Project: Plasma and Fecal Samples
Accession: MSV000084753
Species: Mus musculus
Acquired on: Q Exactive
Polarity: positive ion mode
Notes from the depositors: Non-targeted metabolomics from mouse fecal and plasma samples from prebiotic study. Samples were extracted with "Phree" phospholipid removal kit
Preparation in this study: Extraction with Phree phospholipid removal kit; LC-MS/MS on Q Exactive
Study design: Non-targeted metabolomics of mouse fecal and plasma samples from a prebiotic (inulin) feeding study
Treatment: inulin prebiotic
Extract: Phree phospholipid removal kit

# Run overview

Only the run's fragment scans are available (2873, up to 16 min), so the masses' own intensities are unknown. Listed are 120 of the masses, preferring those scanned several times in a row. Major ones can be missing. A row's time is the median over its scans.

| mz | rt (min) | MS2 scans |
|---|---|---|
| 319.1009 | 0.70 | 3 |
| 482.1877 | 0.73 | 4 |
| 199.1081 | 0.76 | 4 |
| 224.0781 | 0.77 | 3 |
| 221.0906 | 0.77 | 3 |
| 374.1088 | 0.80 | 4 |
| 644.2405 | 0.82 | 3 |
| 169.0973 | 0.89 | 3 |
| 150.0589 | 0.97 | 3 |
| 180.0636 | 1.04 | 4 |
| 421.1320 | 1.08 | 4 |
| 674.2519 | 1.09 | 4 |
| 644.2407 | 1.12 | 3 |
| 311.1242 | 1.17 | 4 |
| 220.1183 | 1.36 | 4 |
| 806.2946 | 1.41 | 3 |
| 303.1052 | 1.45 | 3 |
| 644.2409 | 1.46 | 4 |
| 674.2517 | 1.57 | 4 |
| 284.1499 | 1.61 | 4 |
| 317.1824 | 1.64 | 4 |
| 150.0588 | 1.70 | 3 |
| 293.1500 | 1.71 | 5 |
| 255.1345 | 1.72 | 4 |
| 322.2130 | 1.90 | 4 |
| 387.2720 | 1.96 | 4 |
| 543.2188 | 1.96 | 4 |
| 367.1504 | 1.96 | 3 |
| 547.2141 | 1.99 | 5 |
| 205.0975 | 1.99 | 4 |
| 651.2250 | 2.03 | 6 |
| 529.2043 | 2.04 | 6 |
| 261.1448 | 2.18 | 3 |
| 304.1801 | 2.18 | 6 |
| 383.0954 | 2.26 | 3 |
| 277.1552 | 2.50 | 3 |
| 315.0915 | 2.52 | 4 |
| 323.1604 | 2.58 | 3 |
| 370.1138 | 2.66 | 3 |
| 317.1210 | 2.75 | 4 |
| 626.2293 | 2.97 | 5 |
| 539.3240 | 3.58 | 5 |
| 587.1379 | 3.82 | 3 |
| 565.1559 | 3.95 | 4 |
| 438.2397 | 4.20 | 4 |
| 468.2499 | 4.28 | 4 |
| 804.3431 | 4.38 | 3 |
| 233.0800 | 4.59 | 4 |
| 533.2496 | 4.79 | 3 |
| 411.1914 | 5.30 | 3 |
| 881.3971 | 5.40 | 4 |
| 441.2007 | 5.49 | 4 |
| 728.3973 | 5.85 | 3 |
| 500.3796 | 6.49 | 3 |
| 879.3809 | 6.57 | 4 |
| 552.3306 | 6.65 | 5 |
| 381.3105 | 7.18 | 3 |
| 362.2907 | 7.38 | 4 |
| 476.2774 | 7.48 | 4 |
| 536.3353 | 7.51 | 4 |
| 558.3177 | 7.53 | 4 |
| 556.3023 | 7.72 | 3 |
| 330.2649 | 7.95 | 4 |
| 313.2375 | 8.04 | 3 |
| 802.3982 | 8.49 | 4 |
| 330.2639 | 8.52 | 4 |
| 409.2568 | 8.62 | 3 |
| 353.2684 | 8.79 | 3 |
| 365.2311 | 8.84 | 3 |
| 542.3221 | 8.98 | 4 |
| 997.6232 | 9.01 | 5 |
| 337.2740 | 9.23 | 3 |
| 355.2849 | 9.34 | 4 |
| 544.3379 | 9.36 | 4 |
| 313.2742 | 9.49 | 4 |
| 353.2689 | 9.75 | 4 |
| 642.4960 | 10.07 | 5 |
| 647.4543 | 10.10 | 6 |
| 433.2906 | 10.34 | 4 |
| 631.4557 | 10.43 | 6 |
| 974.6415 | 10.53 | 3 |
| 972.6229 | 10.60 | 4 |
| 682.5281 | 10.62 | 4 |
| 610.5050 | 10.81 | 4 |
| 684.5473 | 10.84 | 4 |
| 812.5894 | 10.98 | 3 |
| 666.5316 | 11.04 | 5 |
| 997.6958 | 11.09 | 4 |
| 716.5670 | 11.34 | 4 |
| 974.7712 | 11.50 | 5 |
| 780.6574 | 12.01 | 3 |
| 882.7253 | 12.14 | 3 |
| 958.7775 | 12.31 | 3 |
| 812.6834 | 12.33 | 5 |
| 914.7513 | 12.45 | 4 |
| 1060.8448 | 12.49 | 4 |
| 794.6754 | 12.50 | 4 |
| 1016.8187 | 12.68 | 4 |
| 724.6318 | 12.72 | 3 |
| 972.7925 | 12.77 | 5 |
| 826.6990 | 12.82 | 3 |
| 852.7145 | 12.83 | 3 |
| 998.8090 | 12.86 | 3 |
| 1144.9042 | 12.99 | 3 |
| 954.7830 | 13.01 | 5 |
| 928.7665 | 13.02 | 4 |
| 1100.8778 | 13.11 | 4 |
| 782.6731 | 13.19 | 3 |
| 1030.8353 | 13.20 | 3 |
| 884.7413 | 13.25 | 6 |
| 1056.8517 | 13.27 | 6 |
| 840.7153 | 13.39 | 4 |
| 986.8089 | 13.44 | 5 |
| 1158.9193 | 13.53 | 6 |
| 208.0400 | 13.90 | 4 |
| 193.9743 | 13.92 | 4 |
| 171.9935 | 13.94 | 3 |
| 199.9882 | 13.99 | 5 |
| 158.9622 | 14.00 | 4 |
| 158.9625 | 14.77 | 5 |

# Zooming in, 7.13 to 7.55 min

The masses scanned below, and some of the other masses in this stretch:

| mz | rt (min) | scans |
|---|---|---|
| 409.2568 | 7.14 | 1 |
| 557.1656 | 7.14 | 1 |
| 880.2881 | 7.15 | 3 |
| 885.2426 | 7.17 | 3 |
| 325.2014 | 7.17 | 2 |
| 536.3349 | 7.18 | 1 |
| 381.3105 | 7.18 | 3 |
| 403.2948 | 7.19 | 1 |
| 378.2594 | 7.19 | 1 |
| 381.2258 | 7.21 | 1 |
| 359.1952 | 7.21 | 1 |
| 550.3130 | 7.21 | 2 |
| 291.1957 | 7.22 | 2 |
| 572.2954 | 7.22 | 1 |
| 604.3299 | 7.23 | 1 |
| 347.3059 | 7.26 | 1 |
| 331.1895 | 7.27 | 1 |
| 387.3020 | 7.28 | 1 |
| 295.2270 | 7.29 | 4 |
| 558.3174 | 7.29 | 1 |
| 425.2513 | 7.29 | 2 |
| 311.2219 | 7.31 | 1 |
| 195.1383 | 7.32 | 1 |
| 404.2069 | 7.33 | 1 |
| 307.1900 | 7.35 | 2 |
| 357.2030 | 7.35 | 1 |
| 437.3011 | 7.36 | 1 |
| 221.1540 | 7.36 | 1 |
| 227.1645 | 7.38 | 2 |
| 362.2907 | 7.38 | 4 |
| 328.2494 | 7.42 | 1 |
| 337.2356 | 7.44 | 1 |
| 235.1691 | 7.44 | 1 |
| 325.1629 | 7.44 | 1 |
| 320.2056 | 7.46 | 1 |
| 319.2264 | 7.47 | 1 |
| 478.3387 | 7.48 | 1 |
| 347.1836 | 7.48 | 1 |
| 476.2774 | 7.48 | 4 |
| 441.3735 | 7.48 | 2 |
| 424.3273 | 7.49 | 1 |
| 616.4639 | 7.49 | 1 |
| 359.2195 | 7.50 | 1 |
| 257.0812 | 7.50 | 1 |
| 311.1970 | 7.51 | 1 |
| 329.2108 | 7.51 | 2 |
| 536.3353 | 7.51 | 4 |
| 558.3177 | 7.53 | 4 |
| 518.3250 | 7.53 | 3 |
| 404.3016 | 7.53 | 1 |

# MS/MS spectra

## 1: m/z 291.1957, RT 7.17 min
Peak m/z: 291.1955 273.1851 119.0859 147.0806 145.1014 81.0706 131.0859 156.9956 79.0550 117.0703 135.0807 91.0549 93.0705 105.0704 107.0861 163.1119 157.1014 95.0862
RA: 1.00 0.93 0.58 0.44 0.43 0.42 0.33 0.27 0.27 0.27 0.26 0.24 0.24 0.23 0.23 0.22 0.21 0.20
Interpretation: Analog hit: Prostaglandin A1 | CCCCCC(O)C=CC1C=CC(=O)C1CCCCCCC(=O)O | [M+H-H2O]+ | delta -28.0313 | -C2H4. (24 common, 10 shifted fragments) Ion formula C18H27O3+. The scaffold is a hypothesis.
Peak assignments: 79.0550: C6H7+; 81.0706: C6H9+; 91.0549: C7H7+; 93.0705: C7H9+; 95.0862: C7H11+; 105.0704: C8H9+; 107.0861: C8H11+; 117.0703: C9H9+; 119.0859: C9H11+; 131.0859: C10H11+; 135.0807: C9H11O+; 145.1014: C11H13+; 147.0806: C10H11O+; 157.1014: C12H13+; 163.1119: C11H15O+; 273.1851: C18H25O2+ (loss of H2O); 291.1955: C18H27O3+ (precursor)

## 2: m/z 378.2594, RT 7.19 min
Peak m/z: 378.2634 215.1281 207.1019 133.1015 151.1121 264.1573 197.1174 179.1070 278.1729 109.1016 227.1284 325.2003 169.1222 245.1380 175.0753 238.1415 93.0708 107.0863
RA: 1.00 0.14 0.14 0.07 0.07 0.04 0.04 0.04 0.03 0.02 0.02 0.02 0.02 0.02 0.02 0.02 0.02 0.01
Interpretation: By mass alone: 151.1121 C10H15O+, 133.1015 C10H13+, 109.1016 C8H13+, 107.0863 C8H11+, 93.0708 C7H9+. Formula candidates: C17H36N3O6+, score 0.22. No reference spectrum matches.

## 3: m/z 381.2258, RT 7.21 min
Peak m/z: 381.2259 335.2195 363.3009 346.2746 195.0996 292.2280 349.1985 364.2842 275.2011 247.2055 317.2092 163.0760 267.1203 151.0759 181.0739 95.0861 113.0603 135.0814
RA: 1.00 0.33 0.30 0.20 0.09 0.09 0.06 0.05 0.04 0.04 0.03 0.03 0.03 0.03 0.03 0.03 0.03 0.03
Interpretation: Mass differences fit CH2O2 to 335.2195, CH2O2 + H2O to 317.2092. By mass alone: 135.0814 C9H11O+, 113.0603 C6H9O2+, 95.0861 C7H11+. No confident formula. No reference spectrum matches.

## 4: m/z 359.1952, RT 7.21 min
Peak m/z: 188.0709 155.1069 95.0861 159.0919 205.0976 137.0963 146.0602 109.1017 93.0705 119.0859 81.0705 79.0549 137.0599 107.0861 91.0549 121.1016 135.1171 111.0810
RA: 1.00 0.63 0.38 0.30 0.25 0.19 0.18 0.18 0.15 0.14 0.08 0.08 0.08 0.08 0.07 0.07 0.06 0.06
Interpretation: By mass alone: 159.0919 C10H11N2+, 135.1171 C10H15+, 121.1016 C9H13+, 119.0859 C9H11+, 111.0810 C7H11O+, 109.1017 C8H13+, 107.0861 C8H11+, 95.0861 C7H11+, 93.0705 C7H9+, 91.0549 C7H7+, 81.0705 C6H9+, 79.0549 C6H7+. Formula candidates: C20H27N2O4+, score 0.42. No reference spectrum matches. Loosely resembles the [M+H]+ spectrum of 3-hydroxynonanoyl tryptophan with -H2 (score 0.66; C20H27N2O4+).

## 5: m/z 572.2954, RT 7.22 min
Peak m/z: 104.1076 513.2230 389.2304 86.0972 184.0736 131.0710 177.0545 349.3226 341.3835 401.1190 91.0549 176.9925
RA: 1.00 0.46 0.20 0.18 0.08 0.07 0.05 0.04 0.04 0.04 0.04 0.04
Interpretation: The ion is C26H48NNaO9P+. This ion alone may not settle the call. Confidence 0.91.
Peak assignments: 86.0972: C5H12N+; 104.1076: C5H14NO+; 131.0710: C6H11O3+; 177.0545: C10H9O3+; 513.2230: C23H39NaO9P+ (loss of C3H9N)

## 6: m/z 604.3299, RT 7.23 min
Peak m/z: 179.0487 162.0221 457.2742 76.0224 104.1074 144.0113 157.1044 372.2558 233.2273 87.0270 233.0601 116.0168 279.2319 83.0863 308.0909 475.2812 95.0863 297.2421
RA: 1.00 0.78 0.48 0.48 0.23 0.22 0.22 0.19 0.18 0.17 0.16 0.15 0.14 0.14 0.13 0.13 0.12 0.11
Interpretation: Ion C28H50N3O9S+, likely [M+H]+ of C28H49N3O9S; structure open. Confidence 0.75.
Peak assignments: 76.0224: C2H6NS+; 83.0863: C6H11+; 87.0270: C4H7S+; 95.0863: C7H11+; 104.1074: C5H14NO+; 116.0168: C4H6NOS+; 144.0113: C5H6NO2S+; 157.1044: C9H17S+; 162.0221: C5H8NO3S+; 233.2273: C17H29+; 279.2319: C18H31O2+; 457.2742: C23H41N2O5S+; 475.2812: C26H39N2O6+

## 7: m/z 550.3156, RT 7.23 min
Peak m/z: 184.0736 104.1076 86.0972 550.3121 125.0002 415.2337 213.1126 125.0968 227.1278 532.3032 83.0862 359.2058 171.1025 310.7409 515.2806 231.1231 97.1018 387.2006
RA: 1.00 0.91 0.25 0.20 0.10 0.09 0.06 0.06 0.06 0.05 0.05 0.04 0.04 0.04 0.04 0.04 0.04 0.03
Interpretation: The ion is C26H49NO9P+. Confidence 0.93. Class: Glycerophospholipids.
Peak assignments: 83.0862: C6H11+; 86.0972: C5H12N+; 104.1076: C5H14NO+; 125.0002: C2H6O4P+; 125.0968: C8H13O+; 171.1025: C9H15O3+; 184.0736: C5H15NO4P+; 213.1126: C11H17O4+; 227.1278: C12H19O4+; 532.3032: C26H47NO8P+ (loss of H2O); 550.3121: C26H49NO9P+ (precursor)

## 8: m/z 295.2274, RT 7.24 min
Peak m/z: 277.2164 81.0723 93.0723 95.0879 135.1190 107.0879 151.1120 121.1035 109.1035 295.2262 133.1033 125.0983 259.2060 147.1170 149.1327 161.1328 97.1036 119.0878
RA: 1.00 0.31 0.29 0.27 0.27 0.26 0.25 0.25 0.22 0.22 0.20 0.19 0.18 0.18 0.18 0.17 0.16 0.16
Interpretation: The ion is C18H31O3+. A better scan would help confirm this. Some main peaks are unassigned, so the spectrum may be mixed.

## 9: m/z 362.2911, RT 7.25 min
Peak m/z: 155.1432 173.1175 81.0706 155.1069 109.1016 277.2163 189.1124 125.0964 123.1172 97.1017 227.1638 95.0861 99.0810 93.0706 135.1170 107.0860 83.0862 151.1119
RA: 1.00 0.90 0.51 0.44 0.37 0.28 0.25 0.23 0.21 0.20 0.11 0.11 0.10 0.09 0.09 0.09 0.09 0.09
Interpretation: Tentatively the lipid FA 19:1;O3 (C19H36O5, [M+NH4]+). Confidence 0.69.
Peak assignments: 81.0706: C6H9+; 83.0862: C6H11+; 93.0706: C7H9+; 95.0861: C7H11+; 97.1017: C7H13+; 99.0810: C6H11O+; 107.0860: C8H11+; 109.1016: C8H13+; 123.1172: C9H15+; 125.0964: C8H13O+; 135.1170: C10H15+; 151.1119: C10H15O+; 155.1069: C9H15O2+; 155.1432: C10H19O+; 173.1175: C9H17O3+; 189.1124: C9H17O4+; 277.2163: C18H29O2+

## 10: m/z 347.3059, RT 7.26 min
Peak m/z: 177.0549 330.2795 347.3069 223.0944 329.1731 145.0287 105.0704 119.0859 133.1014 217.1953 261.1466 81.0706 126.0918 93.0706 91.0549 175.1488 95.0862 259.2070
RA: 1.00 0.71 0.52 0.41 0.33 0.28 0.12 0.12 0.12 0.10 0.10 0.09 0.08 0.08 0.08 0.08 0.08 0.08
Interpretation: Best ion formula, uncertain: C22H39N2O+.

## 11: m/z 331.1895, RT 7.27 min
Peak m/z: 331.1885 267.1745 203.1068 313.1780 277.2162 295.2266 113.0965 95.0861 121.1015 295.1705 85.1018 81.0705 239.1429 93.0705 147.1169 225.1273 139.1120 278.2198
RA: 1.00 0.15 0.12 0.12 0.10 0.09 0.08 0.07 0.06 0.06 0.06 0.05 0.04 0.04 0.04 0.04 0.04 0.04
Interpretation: Mass differences fit CH2O2 + H2O to 267.1745. By mass alone: 147.1169 C11H15+, 121.1015 C9H13+, 113.0965 C7H13O+, 95.0861 C7H11+, 93.0705 C7H9+, 85.1018 C6H13+, 81.0705 C6H9+. No confident formula. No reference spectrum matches.

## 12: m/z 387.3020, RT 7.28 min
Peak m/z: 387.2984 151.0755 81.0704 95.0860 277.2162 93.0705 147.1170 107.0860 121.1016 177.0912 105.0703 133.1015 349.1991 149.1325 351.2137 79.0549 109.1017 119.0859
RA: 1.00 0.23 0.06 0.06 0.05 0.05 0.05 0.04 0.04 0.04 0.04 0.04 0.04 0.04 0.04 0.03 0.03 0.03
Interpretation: By mass alone: 149.1325 C11H17+, 147.1170 C11H15+, 133.1015 C10H13+, 121.1016 C9H13+, 119.0859 C9H11+, 109.1017 C8H13+, 107.0860 C8H11+, 105.0703 C8H9+, 95.0860 C7H11+, 93.0705 C7H9+, 81.0704 C6H9+, 79.0549 C6H7+. Formula candidates: C24H39N2O2+, score 0.27. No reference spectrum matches.

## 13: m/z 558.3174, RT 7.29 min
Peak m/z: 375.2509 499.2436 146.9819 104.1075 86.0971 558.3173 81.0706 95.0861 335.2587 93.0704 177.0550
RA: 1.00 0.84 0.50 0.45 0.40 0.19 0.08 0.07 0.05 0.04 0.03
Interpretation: Ion C26H50NNaO8P+, likely [M+Na]+ of C26H50NO8P; structure open. Confidence 0.96.
Peak assignments: 81.0706: C6H9+; 86.0971: C5H12N+; 95.0861: C7H11+; 104.1075: C5H14NO+; 146.9819: C2H5NaO4P+; 335.2587: C21H35O3+; 375.2509: C21H36NaO4+; 499.2436: C23H41NaO8P+ (loss of C3H9N); 558.3173: C26H50NNaO8P+ (precursor)

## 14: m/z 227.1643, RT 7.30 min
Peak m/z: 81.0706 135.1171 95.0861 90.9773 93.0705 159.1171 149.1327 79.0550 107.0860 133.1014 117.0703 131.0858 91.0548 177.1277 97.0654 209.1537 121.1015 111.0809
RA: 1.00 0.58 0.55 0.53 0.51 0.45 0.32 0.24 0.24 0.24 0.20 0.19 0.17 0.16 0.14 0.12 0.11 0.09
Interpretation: The ion is C13H23O3+. Confidence 1.00.
Peak assignments: 79.0550: C6H7+; 81.0706: C6H9+; 91.0548: C7H7+; 93.0705: C7H9+; 95.0861: C7H11+; 97.0654: C6H9O+; 107.0860: C8H11+; 111.0809: C7H11O+; 117.0703: C9H9+; 121.1015: C9H13+; 131.0858: C10H11+; 133.1014: C10H13+; 135.1171: C10H15+ (loss of C3H8O3); 149.1327: C11H17+ (loss of C2H6O3); 159.1171: C12H15+; 177.1277: C12H17O+; 209.1537: C13H21O2+ (loss of H2O)

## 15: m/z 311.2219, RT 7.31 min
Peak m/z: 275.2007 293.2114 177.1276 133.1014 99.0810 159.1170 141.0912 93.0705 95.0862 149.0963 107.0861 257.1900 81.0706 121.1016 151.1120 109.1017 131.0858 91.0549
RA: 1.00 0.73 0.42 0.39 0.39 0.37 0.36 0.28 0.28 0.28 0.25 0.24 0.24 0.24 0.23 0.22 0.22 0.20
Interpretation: The ion is C18H31O4+. Confidence 1.00.
Peak assignments: 81.0706: C6H9+; 91.0549: C7H7+; 93.0705: C7H9+; 95.0862: C7H11+; 99.0810: C6H11O+; 107.0861: C8H11+; 109.1017: C8H13+; 121.1016: C9H13+; 131.0858: C10H11+; 133.1014: C10H13+; 141.0912: C8H13O2+; 149.0963: C10H13O+; 151.1120: C10H15O+; 159.1170: C12H15+; 177.1276: C12H17O+; 257.1900: C18H25O+ (loss of 3 H2O); 275.2007: C18H27O2+ (loss of 2 H2O); 293.2114: C18H29O3+ (loss of H2O)

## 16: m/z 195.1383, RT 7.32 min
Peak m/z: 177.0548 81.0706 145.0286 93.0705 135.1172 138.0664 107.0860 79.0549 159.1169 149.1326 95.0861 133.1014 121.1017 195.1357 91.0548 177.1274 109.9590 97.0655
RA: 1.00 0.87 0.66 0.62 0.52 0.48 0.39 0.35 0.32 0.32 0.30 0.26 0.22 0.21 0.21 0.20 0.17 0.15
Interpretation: The ion is C12H19O2+. Confidence 1.00.
Peak assignments: 79.0549: C6H7+; 81.0706: C6H9+; 91.0548: C7H7+; 93.0705: C7H9+; 95.0861: C7H11+; 97.0655: C6H9O+ (loss of C6H10O); 107.0860: C8H11+ (loss of C4H8O2); 121.1017: C9H13+ (loss of C3H6O2); 133.1014: C10H13+ (loss of C2H6O2); 135.1172: C10H15+ (loss of C2H4O2); 149.1326: C11H17+ (loss of CH2O2); 159.1169: C12H15+ (loss of 2 H2O); 177.1274: C12H17O+ (loss of H2O)

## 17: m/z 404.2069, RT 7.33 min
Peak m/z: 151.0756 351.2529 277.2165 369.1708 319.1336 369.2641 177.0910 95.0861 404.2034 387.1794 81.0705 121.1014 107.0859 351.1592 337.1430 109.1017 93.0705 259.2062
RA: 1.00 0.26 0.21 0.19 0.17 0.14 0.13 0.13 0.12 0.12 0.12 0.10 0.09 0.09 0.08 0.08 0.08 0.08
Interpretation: [M+NH4]+ of C22H26O6; best candidate, uncertain: Arctigenin methyl ether, COc1ccc(CC2COC(=O)C2Cc2ccc(OC)c(OC)c2)cc1OC. Confidence 0.67.
Peak assignments: 81.0705: C6H9+; 93.0705: C7H9+; 95.0861: C7H11+; 107.0859: C8H11+; 109.1017: C8H13+; 121.1014: C9H13+; 151.0756: C9H11O2+; 177.0910: C11H13O2+; 259.2062: C18H27O+; 319.1336: C21H19O3+; 337.1430: C21H21O4+; 351.1592: C22H23O4+ (loss of 2 H2O + NH3); 369.1708: C22H25O5+ (loss of H2O + NH3); 387.1794: C22H27O6+ (loss of NH3); 404.2034: C22H30NO6+ (precursor)
Possible structures for C22H26O6 [M+NH4]+ (probability): Arctigenin methyl ether, COc1ccc(CC2COC(=O)C2Cc2ccc(OC)c(OC)c2)cc1OC: 0.67; CCOc1cc(CC2C(=O)OCC2Cc2ccc(OC)c(OC)c2)ccc1O: 0.06; other: 0.27

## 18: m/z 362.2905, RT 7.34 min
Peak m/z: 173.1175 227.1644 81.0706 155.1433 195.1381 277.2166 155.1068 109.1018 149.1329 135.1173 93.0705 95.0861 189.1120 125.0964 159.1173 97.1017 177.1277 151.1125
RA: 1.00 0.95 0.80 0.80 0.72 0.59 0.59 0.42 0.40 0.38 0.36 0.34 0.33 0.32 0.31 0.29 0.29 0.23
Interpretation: Tentatively the lipid FA 19:1;O3 (C19H36O5, [M+NH4]+). Confidence 0.69.
Peak assignments: 81.0706: C6H9+; 93.0705: C7H9+; 95.0861: C7H11+; 97.1017: C7H13+; 109.1018: C8H13+; 125.0964: C8H13O+; 135.1173: C10H15+; 149.1329: C11H17+; 151.1125: C10H15O+; 155.1068: C9H15O2+; 155.1433: C10H19O+; 159.1173: C12H15+; 173.1175: C9H17O3+; 177.1277: C12H17O+; 189.1120: C9H17O4+; 195.1381: C12H19O2+; 277.2166: C18H29O2+

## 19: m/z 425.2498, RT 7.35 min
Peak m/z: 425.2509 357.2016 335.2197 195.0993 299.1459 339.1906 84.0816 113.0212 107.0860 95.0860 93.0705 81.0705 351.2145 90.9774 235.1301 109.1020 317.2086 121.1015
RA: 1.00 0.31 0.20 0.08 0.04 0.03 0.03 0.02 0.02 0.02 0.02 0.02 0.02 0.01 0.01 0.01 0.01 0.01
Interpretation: Ion C21H38NaO7+, likely [M+Na]+ of C21H38O7; structure open.

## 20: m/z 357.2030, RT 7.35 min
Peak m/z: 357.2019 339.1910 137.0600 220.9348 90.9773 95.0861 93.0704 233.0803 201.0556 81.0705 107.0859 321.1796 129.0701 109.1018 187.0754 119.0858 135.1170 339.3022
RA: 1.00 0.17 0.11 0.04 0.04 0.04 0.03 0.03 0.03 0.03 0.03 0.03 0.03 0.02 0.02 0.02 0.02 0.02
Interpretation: By mass alone: 135.1170 C10H15+, 129.0701 C10H9+, 119.0858 C9H11+, 109.1018 C8H13+, 107.0859 C8H11+, 95.0861 C7H11+, 93.0704 C7H9+, 81.0705 C6H9+. Formula candidates: C17H29N2O6+, score 0.48. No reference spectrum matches.

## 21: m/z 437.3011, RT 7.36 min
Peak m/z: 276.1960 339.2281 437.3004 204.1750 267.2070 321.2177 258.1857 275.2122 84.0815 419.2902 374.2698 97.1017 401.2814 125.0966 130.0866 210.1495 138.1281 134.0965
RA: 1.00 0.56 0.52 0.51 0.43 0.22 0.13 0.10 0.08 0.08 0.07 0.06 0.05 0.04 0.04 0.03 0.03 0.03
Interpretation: The ion is C24H41N2O5+. Confidence 0.93.
Peak assignments: 84.0815: C5H10N+; 97.1017: C7H13+; 125.0966: C8H13O+; 130.0866: C6H12NO2+; 204.1750: C14H22N+; 258.1857: C17H24NO+; 267.2070: C15H27N2O2+; 275.2122: C17H27N2O+; 276.1960: C17H26NO2+; 321.2177: C18H29N2O3+; 339.2281: C18H31N2O4+ (loss of C6H10O); 374.2698: C23H36NO3+ (loss of CH5NO2); 401.2814: C24H37N2O3+ (loss of 2 H2O); 419.2902: C24H39N2O4+ (loss of H2O); 437.3004: C24H41N2O5+ (precursor)

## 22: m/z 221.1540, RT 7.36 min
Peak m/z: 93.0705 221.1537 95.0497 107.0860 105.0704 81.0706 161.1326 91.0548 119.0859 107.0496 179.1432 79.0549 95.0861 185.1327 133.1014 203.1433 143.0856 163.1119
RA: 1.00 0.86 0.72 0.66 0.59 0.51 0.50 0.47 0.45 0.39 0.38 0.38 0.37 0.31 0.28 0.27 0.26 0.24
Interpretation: The ion is C14H21O2+. Confidence 1.00.
Peak assignments: 79.0549: C6H7+; 81.0706: C6H9+; 91.0548: C7H7+; 93.0705: C7H9+; 95.0497: C6H7O+; 95.0861: C7H11+; 105.0704: C8H9+; 107.0496: C7H7O+; 107.0860: C8H11+; 119.0859: C9H11+; 133.1014: C10H13+ (loss of C4H8O2); 143.0856: C11H11+; 161.1326: C12H17+ (loss of C2H4O2); 163.1119: C11H15O+ (loss of C3H6O); 179.1432: C12H19O+ (loss of C2H2O); 185.1327: C14H17+ (loss of 2 H2O); 203.1433: C14H19O+ (loss of H2O); 221.1537: C14H21O2+ (precursor)

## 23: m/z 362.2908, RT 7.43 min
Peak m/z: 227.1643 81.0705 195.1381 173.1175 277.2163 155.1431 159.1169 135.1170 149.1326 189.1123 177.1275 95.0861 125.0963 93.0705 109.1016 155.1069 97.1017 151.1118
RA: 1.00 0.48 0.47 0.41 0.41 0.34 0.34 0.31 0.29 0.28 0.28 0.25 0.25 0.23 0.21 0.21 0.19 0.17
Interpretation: The ion is C19H40NO5+. Confidence 0.94.
Peak assignments: 81.0705: C6H9+; 93.0705: C7H9+; 95.0861: C7H11+; 97.1017: C7H13+; 109.1016: C8H13+; 125.0963: C8H13O+; 135.1170: C10H15+; 149.1326: C11H17+; 151.1118: C10H15O+; 155.1069: C9H15O2+; 155.1431: C10H19O+; 159.1169: C12H15+; 173.1175: C9H17O3+; 177.1275: C12H17O+; 189.1123: C9H17O4+; 195.1381: C12H19O2+; 277.2163: C18H29O2+

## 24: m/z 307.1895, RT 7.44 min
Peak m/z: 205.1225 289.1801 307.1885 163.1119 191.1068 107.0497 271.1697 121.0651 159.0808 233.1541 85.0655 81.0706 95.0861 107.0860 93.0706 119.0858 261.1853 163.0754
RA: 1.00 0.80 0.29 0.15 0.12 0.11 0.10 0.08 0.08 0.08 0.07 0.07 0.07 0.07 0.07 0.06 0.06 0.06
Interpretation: Best ion formula, uncertain: C18H27O4+. Confidence 0.80.
Peak assignments: 81.0706: C6H9+; 85.0655: C5H9O+; 93.0706: C7H9+; 95.0861: C7H11+; 107.0497: C7H7O+; 107.0860: C8H11+; 119.0858: C9H11+; 121.0651: C8H9O+; 159.0808: C11H11O+; 163.0754: C10H11O2+; 163.1119: C11H15O+; 191.1068: C12H15O2+; 205.1225: C13H17O2+; 233.1541: C15H21O2+ (loss of C3H6O2); 261.1853: C17H25O2+ (loss of CH2O2); 271.1697: C18H23O2+ (loss of 2 H2O); 289.1801: C18H25O3+ (loss of H2O); 307.1885: C18H27O4+ (precursor)

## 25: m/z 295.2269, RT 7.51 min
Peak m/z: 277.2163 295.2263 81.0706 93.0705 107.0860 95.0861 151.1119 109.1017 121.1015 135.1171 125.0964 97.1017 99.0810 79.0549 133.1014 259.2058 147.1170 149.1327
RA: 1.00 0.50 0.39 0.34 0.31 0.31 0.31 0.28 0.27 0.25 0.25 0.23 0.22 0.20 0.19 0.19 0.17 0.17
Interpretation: Ion C18H31O3+, likely [M+H]+ of C18H30O3; structure open. Confidence 0.95. Class: Fatty Acyls.
Peak assignments: 79.0549: C6H7+; 81.0706: C6H9+; 93.0705: C7H9+; 95.0861: C7H11+; 97.1017: C7H13+; 99.0810: C6H11O+; 107.0860: C8H11+; 109.1017: C8H13+; 121.1015: C9H13+; 125.0964: C8H13O+; 133.1014: C10H13+; 135.1171: C10H15+; 147.1170: C11H15+; 149.1327: C11H17+; 151.1119: C10H15O+; 259.2058: C18H27O+ (loss of 2 H2O); 277.2163: C18H29O2+ (loss of H2O); 295.2263: C18H31O3+ (precursor)

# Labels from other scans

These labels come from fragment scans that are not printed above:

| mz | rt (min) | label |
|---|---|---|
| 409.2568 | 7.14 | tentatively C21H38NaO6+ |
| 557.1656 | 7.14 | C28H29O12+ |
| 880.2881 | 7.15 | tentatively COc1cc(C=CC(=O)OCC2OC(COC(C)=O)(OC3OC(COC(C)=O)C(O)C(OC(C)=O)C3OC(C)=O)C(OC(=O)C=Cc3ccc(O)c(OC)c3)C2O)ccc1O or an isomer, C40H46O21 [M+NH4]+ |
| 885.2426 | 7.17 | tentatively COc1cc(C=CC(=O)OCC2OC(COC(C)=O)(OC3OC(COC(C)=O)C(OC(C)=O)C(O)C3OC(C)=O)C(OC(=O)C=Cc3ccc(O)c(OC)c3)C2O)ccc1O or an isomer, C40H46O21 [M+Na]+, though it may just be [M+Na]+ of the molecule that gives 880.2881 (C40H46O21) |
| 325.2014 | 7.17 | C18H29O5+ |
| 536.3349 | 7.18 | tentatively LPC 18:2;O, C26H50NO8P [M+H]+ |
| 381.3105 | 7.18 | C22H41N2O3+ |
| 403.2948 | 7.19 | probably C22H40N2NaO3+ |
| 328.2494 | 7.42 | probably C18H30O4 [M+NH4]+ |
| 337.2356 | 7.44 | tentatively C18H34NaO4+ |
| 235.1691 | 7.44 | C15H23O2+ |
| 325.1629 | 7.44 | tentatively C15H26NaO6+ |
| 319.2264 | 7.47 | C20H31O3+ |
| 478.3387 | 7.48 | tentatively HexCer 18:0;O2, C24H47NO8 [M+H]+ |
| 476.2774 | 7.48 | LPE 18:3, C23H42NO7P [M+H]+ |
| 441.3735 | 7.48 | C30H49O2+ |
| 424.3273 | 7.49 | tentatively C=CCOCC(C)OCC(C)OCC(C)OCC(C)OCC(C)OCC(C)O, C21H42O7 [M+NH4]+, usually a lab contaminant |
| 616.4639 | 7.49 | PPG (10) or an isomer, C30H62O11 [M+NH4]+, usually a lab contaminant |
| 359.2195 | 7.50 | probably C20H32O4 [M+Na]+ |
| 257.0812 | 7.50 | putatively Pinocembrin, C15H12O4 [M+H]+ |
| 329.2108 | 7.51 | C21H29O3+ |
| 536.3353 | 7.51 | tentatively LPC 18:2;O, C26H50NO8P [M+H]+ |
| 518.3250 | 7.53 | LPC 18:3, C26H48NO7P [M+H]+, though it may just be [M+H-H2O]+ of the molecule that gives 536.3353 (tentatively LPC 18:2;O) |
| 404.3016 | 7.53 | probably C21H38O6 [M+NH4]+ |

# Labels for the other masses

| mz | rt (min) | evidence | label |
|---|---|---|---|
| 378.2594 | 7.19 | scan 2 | unknown |
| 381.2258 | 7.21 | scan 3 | unknown |
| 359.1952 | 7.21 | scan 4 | unknown |
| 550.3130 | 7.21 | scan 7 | C26H49NO9P+ |
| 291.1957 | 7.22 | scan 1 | C18H27O3+ |
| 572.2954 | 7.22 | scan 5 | probably C26H48NNaO9P+ |
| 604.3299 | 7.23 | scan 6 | probably C28H49N3O9S [M+H]+ |
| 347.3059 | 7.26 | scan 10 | tentatively C22H39N2O+ |
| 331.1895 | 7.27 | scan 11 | unknown |
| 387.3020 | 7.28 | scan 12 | unknown |
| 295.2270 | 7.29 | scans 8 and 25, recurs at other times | probably C18H30O3 [M+H]+ (perhaps background, or a peak's tail) |
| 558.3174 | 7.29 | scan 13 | probably C26H50NO8P [M+Na]+ |
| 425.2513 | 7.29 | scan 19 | probably C21H38O7 [M+Na]+ |
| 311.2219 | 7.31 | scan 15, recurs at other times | C18H31O4+ (perhaps background, or a peak's tail) |
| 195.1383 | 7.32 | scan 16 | C12H19O2+ |
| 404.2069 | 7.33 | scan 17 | tentatively Arctigenin methyl ether, C22H26O6 [M+NH4]+ |
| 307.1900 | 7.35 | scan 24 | tentatively C18H27O4+ |
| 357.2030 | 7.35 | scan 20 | unknown |
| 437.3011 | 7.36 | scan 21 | C24H41N2O5+ |
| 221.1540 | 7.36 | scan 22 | C14H21O2+ |
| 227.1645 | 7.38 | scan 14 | C13H23O3+ |
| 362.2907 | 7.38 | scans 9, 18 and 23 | tentatively FA 19:1;O3, C19H36O5 [M+NH4]+ |
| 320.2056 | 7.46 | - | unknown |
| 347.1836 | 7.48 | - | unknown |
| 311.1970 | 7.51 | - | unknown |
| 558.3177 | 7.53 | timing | probably [M+Na]+ of the molecule that gives 536.3353 (tentatively LPC 18:2;O) |

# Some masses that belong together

- At 7.51 min, 2 masses probably come from one molecule, tentatively LPC 18:2;O (C26H50NO8P): 536.3353 [M+H]+ and 558.3177 [M+Na]+.